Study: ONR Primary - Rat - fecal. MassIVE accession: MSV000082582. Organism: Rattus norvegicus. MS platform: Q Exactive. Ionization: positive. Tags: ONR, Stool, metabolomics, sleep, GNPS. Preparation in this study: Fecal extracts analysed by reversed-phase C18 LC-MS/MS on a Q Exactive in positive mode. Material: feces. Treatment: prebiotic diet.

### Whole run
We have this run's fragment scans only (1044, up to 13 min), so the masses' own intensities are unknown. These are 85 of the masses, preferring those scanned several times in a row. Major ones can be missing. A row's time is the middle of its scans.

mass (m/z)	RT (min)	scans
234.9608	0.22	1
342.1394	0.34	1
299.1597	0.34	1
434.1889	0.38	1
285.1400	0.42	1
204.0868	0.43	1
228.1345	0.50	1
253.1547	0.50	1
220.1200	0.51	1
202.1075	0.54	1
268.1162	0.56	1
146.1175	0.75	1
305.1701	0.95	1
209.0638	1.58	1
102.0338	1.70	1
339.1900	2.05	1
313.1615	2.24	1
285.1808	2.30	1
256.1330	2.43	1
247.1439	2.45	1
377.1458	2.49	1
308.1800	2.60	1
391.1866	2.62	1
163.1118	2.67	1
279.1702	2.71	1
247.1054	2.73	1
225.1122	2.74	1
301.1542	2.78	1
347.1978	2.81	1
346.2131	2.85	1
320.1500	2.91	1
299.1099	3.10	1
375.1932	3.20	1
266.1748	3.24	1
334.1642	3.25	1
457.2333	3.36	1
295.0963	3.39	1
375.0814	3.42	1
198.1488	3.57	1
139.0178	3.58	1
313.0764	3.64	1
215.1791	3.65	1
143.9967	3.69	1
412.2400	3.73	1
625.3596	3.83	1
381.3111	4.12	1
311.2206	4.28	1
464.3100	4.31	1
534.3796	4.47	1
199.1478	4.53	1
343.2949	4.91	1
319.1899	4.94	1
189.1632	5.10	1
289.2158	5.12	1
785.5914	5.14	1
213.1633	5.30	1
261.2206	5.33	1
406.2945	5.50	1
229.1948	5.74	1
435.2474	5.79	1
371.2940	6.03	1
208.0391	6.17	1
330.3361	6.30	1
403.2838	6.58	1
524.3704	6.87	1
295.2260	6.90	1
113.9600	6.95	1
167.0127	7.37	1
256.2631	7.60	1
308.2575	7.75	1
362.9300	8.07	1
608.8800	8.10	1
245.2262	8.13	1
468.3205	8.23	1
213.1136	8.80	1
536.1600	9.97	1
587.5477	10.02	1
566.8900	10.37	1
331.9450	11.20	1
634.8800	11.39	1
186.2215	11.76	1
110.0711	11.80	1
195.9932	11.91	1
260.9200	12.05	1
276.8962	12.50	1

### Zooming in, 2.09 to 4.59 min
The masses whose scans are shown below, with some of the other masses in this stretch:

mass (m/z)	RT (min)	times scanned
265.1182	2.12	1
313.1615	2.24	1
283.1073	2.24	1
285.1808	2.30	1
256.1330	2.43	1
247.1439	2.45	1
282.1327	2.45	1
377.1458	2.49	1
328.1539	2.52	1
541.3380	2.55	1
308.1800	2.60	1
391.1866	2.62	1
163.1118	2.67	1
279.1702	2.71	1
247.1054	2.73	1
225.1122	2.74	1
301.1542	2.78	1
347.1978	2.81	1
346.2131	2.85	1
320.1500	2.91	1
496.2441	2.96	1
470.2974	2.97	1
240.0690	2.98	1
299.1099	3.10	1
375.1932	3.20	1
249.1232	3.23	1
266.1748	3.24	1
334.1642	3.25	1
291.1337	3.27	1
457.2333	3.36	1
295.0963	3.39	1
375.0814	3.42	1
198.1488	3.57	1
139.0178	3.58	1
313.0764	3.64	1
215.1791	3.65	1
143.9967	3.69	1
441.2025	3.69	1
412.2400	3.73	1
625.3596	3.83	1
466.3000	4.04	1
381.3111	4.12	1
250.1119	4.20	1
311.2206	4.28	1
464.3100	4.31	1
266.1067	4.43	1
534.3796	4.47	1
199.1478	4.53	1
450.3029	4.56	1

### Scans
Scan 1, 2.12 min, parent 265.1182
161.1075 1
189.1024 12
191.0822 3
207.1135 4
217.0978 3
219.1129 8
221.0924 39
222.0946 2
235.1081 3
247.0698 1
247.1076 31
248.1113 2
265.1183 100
Ion formula probably C13H17N2O4+.
Annotated peaks: m/z 189.1024 C11H13N2O+; m/z 191.0822 C10H11N2O2+; m/z 207.1135 C11H15N2O2+; m/z 217.0978 C12H13N2O2+; m/z 219.1129 C12H15N2O2+; m/z 221.0924 C11H13N2O3+; m/z 235.1081 C12H15N2O3+; m/z 247.1076 C13H15N2O3+; m/z 265.1183 C13H17N2O4+ (precursor)

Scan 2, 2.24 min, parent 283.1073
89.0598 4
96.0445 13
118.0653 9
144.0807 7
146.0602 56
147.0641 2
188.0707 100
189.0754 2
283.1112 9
Composition C16H15N2O3+; not identified further.
Annotated peaks: m/z 96.0445 C5H6NO+; m/z 118.0653 C8H8N+; m/z 144.0807 C10H10N+; m/z 146.0602 C9H8NO+; m/z 188.0707 C11H10NO2+; m/z 283.1112 C16H15N2O3+ (precursor)
Chance of each structure for C16H15N2O3 [M]+: O=C(O)C(Cc1c[nH]c2ccccc12)[n+]1cccc(O)c1 (in silico) (23%); something else (77%)

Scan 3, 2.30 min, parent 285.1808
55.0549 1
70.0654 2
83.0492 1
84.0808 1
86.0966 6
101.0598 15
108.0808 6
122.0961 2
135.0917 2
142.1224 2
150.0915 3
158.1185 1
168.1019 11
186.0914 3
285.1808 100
Ion formula probably C14H25N2O4+.
Annotated peaks: m/z 55.0549 C4H7+; m/z 70.0654 C4H8N+; m/z 83.0492 C5H7O+; m/z 84.0808 C5H10N+; m/z 86.0966 C5H12N+; m/z 101.0598 C5H9O2+; m/z 108.0808 C7H10N+; m/z 122.0961 C8H12N+; m/z 135.0917 C8H11N2+; m/z 142.1224 C8H16NO+; m/z 150.0915 C9H12NO+; m/z 158.1185 C8H16NO2+; m/z 168.1019 C9H14NO2+; m/z 186.0914 C12H12NO+; m/z 285.1808 C14H25N2O4+ (precursor)
Chance of each structure for C14H24N2O4 [M+H]+: O=C(O)CCCCN=CCCC=NCCCCC(=O)O (in silico) (13%); something else (87%)

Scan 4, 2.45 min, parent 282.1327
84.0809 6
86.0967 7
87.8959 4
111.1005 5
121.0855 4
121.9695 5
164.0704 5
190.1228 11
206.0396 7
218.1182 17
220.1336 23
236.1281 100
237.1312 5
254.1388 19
Ion formula probably C14H20NO5+.
Annotated peaks: m/z 84.0809 C5H10N+; m/z 86.0967 C5H12N+; m/z 121.0855 C5H13O3+; m/z 164.0704 C9H10NO2+; m/z 190.1228 C12H16NO+; m/z 218.1182 C13H16NO2+; m/z 220.1336 C13H18NO2+; m/z 236.1281 C13H18NO3+; m/z 254.1388 C13H20NO4+

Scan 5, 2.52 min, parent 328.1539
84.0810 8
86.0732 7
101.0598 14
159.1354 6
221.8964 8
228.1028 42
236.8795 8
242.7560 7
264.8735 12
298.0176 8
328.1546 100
Composition C19H22NO4+; not identified further.
Annotated peaks: m/z 84.0810 C5H10N+; m/z 101.0598 C5H9O2+; m/z 228.1028 C14H14NO2+; m/z 328.1546 C19H22NO4+ (precursor)
Chance of each structure: Cc1c2n(c(OCC3COCCO3)cc1=O)CCc1ccccc1-2 as [M+H]+ (6%); COc1cc(C=Cc2cc[n+](CCCCC(=O)O)cc2)ccc1O as [M]+ (4%); something else (90%)

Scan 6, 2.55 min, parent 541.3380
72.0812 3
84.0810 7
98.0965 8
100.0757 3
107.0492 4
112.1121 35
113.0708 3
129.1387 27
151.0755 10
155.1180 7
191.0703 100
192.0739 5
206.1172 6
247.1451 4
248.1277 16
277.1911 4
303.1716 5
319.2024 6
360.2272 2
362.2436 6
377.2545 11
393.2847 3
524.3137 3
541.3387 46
Likely formula C30H44N4O5 ([M+H]+, ion C30H45N4O5+).
Annotated peaks: m/z 84.0810 C5H10N+; m/z 98.0965 C6H12N+; m/z 112.1121 C7H14N+; m/z 129.1387 C7H17N2+; m/z 151.0755 C9H11O2+; m/z 155.1180 C8H15N2O+; m/z 191.0703 C11H11O3+; m/z 206.1172 C12H16NO2+; m/z 247.1451 C14H19N2O2+; m/z 248.1277 C14H18NO3+; m/z 303.1716 C17H23N2O3+; m/z 319.2024 C18H27N2O3+; m/z 362.2436 C20H32N3O3+; m/z 377.2545 C20H33N4O3+; m/z 541.3387 C30H45N4O5+ (precursor)

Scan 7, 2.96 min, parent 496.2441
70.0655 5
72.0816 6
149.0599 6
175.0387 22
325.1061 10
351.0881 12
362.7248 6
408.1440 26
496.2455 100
Likely formula C27H33N3O6 ([M+H]+, ion C27H34N3O6+).
Annotated peaks: m/z 70.0655 C4H8N+; m/z 72.0816 C4H10N+; m/z 149.0599 C9H9O2+; m/z 175.0387 C10H7O3+; m/z 325.1061 C19H17O5+; m/z 351.0881 C20H15O6+; m/z 408.1440 C23H22NO6+; m/z 496.2455 C27H34N3O6+ (precursor)
Chance of each structure for C27H33N3O6 [M+H]+: COc1c2ccc(c1OC)Oc1cc(ccc1O)C=CC(=O)NCCCNCCCCNC(=O)C=C2 (9%); COc1ccc2cc1Oc1cc(cc(OC)c1O)C=CC(=O)NCCCCNCCCNC(=O)C=C2 (6%); COc1cc2ccc1Oc1cc(cc(OC)c1O)C=CC(=O)NCCCCNCCCNC(=O)C=C2 (in silico) (4%); COc1cc2ccc1Oc1cc(cc(OC)c1O)C=CC(=O)NCCCNCCCCNC(=O)C=C2 (in silico) (3%); something else (78%)

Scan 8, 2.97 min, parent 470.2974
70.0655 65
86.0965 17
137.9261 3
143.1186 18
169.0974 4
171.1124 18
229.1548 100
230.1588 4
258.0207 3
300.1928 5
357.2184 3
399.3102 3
Likely formula C22H39N5O6 ([M+H]+, ion C22H40N5O6+). Likely class: Polypeptides.
Annotated peaks: m/z 70.0655 C4H8N+; m/z 86.0965 C5H12N+; m/z 143.1186 C7H15N2O+; m/z 169.0974 C8H13N2O2+; m/z 171.1124 C8H15N2O2+; m/z 229.1548 C11H21N2O3+; m/z 300.1928 C14H26N3O4+

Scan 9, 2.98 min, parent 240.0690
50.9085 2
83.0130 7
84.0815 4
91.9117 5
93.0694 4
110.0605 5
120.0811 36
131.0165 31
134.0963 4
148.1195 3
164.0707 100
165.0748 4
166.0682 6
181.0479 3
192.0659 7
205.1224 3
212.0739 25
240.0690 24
Ion formula probably C11H14NO3S+.
Annotated peaks: m/z 83.0130 C4H3O2+; m/z 93.0694 C7H9+; m/z 110.0605 C6H8NO+; m/z 120.0811 C8H10N+; m/z 131.0165 C5H7O2S+; m/z 164.0707 C9H10NO2+; m/z 166.0682 C9H12NS+; m/z 192.0659 C10H10NO3+; m/z 212.0739 C10H14NO2S+; m/z 240.0690 C11H14NO3S+ (precursor)
Chance of each structure for C11H13NO3S [M+H]+: CSCCC1C(=O)OCc2ccc(C=O)n21 (10%); something else (90%)

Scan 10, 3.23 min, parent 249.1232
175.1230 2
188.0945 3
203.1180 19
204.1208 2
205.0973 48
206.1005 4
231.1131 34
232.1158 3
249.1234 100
Likely formula C13H16N2O3 ([M+H]+, ion C13H17N2O3+).
Annotated peaks: m/z 175.1230 C11H15N2+; m/z 203.1180 C12H15N2O+; m/z 205.0973 C11H13N2O2+; m/z 231.1131 C13H15N2O2+; m/z 249.1234 C13H17N2O3+ (precursor)
Chance of each structure for C13H16N2O3 [M+H]+: Cc1cc2c(cc1C)n(CCO)c(=O)c(=O)n2C (in silico) (14%); something else (86%)

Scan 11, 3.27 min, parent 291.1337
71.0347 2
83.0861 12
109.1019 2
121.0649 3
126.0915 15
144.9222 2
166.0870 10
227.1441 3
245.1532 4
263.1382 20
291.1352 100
Composition C15H19N2O4+; not identified further.
Annotated peaks: m/z 83.0861 C6H11+; m/z 109.1019 C8H13+; m/z 121.0649 C8H9O+; m/z 126.0915 C7H12NO+; m/z 166.0870 C9H12NO2+; m/z 263.1382 C14H19N2O3+; m/z 291.1352 C15H19N2O4+ (precursor)

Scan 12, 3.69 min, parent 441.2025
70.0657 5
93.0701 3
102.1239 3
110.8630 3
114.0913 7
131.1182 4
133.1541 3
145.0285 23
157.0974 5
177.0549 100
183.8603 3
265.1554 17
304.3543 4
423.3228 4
Likely formula C24H28N2O6 ([M+H]+, ion C24H29N2O6+). Likely class: Cinnamic acids and derivatives.
Annotated peaks: m/z 70.0657 C4H8N+; m/z 114.0913 C6H12NO+; m/z 145.0285 C9H5O2+; m/z 157.0974 C7H13N2O2+; m/z 177.0549 C10H9O3+; m/z 265.1554 C14H21N2O3+

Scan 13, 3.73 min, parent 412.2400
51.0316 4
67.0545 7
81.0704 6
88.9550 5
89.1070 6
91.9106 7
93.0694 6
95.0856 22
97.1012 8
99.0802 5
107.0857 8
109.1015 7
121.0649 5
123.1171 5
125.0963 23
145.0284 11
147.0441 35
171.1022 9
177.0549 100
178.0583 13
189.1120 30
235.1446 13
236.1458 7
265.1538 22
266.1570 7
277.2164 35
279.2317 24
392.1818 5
By mass alone: 171.1022 C9H15O3+, 125.0963 C8H13O+, 123.1171 C9H15+, 109.1015 C8H13+, 107.0857 C8H11+, 97.1012 C7H13+, 95.0856 C7H11+, 93.0694 C7H9+, 89.1070 C4H13N2+, 81.0704 C6H9+, 67.0545 C5H7+. Formula: undetermined. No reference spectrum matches.

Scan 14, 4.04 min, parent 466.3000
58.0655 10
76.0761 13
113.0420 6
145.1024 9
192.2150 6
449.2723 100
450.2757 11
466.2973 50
Mass differences fit NH3 to 449.2723. By mass alone: 76.0761 C3H10NO+, 58.0655 C3H8N+. Formula candidates: C26H44NO4S+, score 0.12. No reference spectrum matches.

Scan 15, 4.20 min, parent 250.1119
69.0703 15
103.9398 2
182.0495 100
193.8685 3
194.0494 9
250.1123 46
Likely formula C11H15N5S ([M+H]+, ion C11H16N5S+).
Annotated peaks: m/z 69.0703 C5H9+; m/z 182.0495 C6H8N5S+; m/z 194.0494 C7H8N5S+; m/z 250.1123 C11H16N5S+ (precursor)
Chance of each structure for C11H15N5S [M+H]+: N-(3-methylbut-2-enyl)-2-methylsulfanyl-7H-purin-6-amine, CSc1nc(NCC=C(C)C)c2[nH]cnc2n1 (22%); something else (78%)

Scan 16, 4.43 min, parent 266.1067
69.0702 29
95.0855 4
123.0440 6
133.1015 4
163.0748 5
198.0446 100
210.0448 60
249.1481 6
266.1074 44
Likely formula C11H15N5OS ([M+H]+, ion C11H16N5OS+). Likely class: Imidazopyrimidines.
Annotated peaks: m/z 69.0702 C5H9+; m/z 198.0446 C6H8N5OS+; m/z 210.0448 C7H8N5OS+; m/z 266.1074 C11H16N5OS+ (precursor)
Chance of each structure for C11H15N5OS [M+H]+: CSc1nc(NCC=C(C)C)c2[nH]c(=O)[nH]c2n1 (in silico) (14%); something else (86%)

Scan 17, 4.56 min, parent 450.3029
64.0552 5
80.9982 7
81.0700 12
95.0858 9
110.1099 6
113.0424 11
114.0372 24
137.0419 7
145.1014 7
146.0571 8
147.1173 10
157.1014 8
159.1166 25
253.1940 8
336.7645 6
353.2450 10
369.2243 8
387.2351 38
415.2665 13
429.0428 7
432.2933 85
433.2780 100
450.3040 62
Ion formula probably C26H44NO3S+.
Annotated peaks: m/z 81.0700 C6H9+; m/z 95.0858 C7H11+; m/z 113.0424 C6H9S+; m/z 114.0372 C5H8NS+; m/z 137.0419 C8H9S+; m/z 145.1014 C11H13+; m/z 147.1173 C11H15+; m/z 157.1014 C12H13+; m/z 159.1166 C12H15+; m/z 253.1940 C19H25+; m/z 369.2243 C24H33OS+; m/z 387.2351 C24H35O2S+; m/z 415.2665 C26H39O2S+; m/z 432.2933 C26H42NO2S+; m/z 433.2780 C26H41O3S+; m/z 450.3040 C26H44NO3S+ (precursor)

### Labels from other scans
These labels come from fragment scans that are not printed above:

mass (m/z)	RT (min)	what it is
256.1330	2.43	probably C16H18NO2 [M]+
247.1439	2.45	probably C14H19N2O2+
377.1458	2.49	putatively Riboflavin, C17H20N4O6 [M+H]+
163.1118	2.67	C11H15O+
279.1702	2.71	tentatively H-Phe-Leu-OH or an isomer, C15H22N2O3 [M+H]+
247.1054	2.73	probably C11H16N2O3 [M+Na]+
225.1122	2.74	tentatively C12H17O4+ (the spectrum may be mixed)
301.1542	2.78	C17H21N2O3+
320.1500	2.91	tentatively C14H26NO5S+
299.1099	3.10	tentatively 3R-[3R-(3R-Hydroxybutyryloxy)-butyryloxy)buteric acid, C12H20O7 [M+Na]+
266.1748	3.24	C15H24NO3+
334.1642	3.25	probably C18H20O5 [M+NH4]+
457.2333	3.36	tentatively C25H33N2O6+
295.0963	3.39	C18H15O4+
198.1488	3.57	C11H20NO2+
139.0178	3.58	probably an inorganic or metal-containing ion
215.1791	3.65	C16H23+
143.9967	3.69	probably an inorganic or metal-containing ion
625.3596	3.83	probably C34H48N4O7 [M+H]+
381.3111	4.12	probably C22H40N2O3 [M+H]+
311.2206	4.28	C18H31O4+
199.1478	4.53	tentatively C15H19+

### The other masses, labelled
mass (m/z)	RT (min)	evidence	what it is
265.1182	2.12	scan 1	tentatively C13H17N2O4+
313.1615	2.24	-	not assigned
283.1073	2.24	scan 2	C16H15N2O3+
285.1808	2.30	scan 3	tentatively C14H25N2O4+
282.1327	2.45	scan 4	tentatively C14H20NO5+
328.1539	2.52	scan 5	C19H22NO4+
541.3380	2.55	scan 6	probably C30H44N4O5 [M+H]+
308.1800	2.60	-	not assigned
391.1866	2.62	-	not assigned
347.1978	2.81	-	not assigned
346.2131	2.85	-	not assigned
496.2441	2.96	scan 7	probably C27H33N3O6 [M+H]+
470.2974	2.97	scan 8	probably C22H39N5O6 [M+H]+
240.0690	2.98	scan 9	tentatively C11H14NO3S+
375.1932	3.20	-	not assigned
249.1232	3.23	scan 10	probably C13H16N2O3 [M+H]+
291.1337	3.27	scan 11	C15H19N2O4+
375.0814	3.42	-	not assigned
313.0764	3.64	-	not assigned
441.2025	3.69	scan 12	probably C24H28N2O6 [M+H]+
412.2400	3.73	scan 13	not assigned
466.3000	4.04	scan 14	not assigned
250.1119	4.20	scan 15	probably C11H15N5S [M+H]+
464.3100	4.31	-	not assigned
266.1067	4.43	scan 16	probably C11H15N5OS [M+H]+
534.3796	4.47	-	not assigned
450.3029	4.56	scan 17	tentatively C26H44NO3S+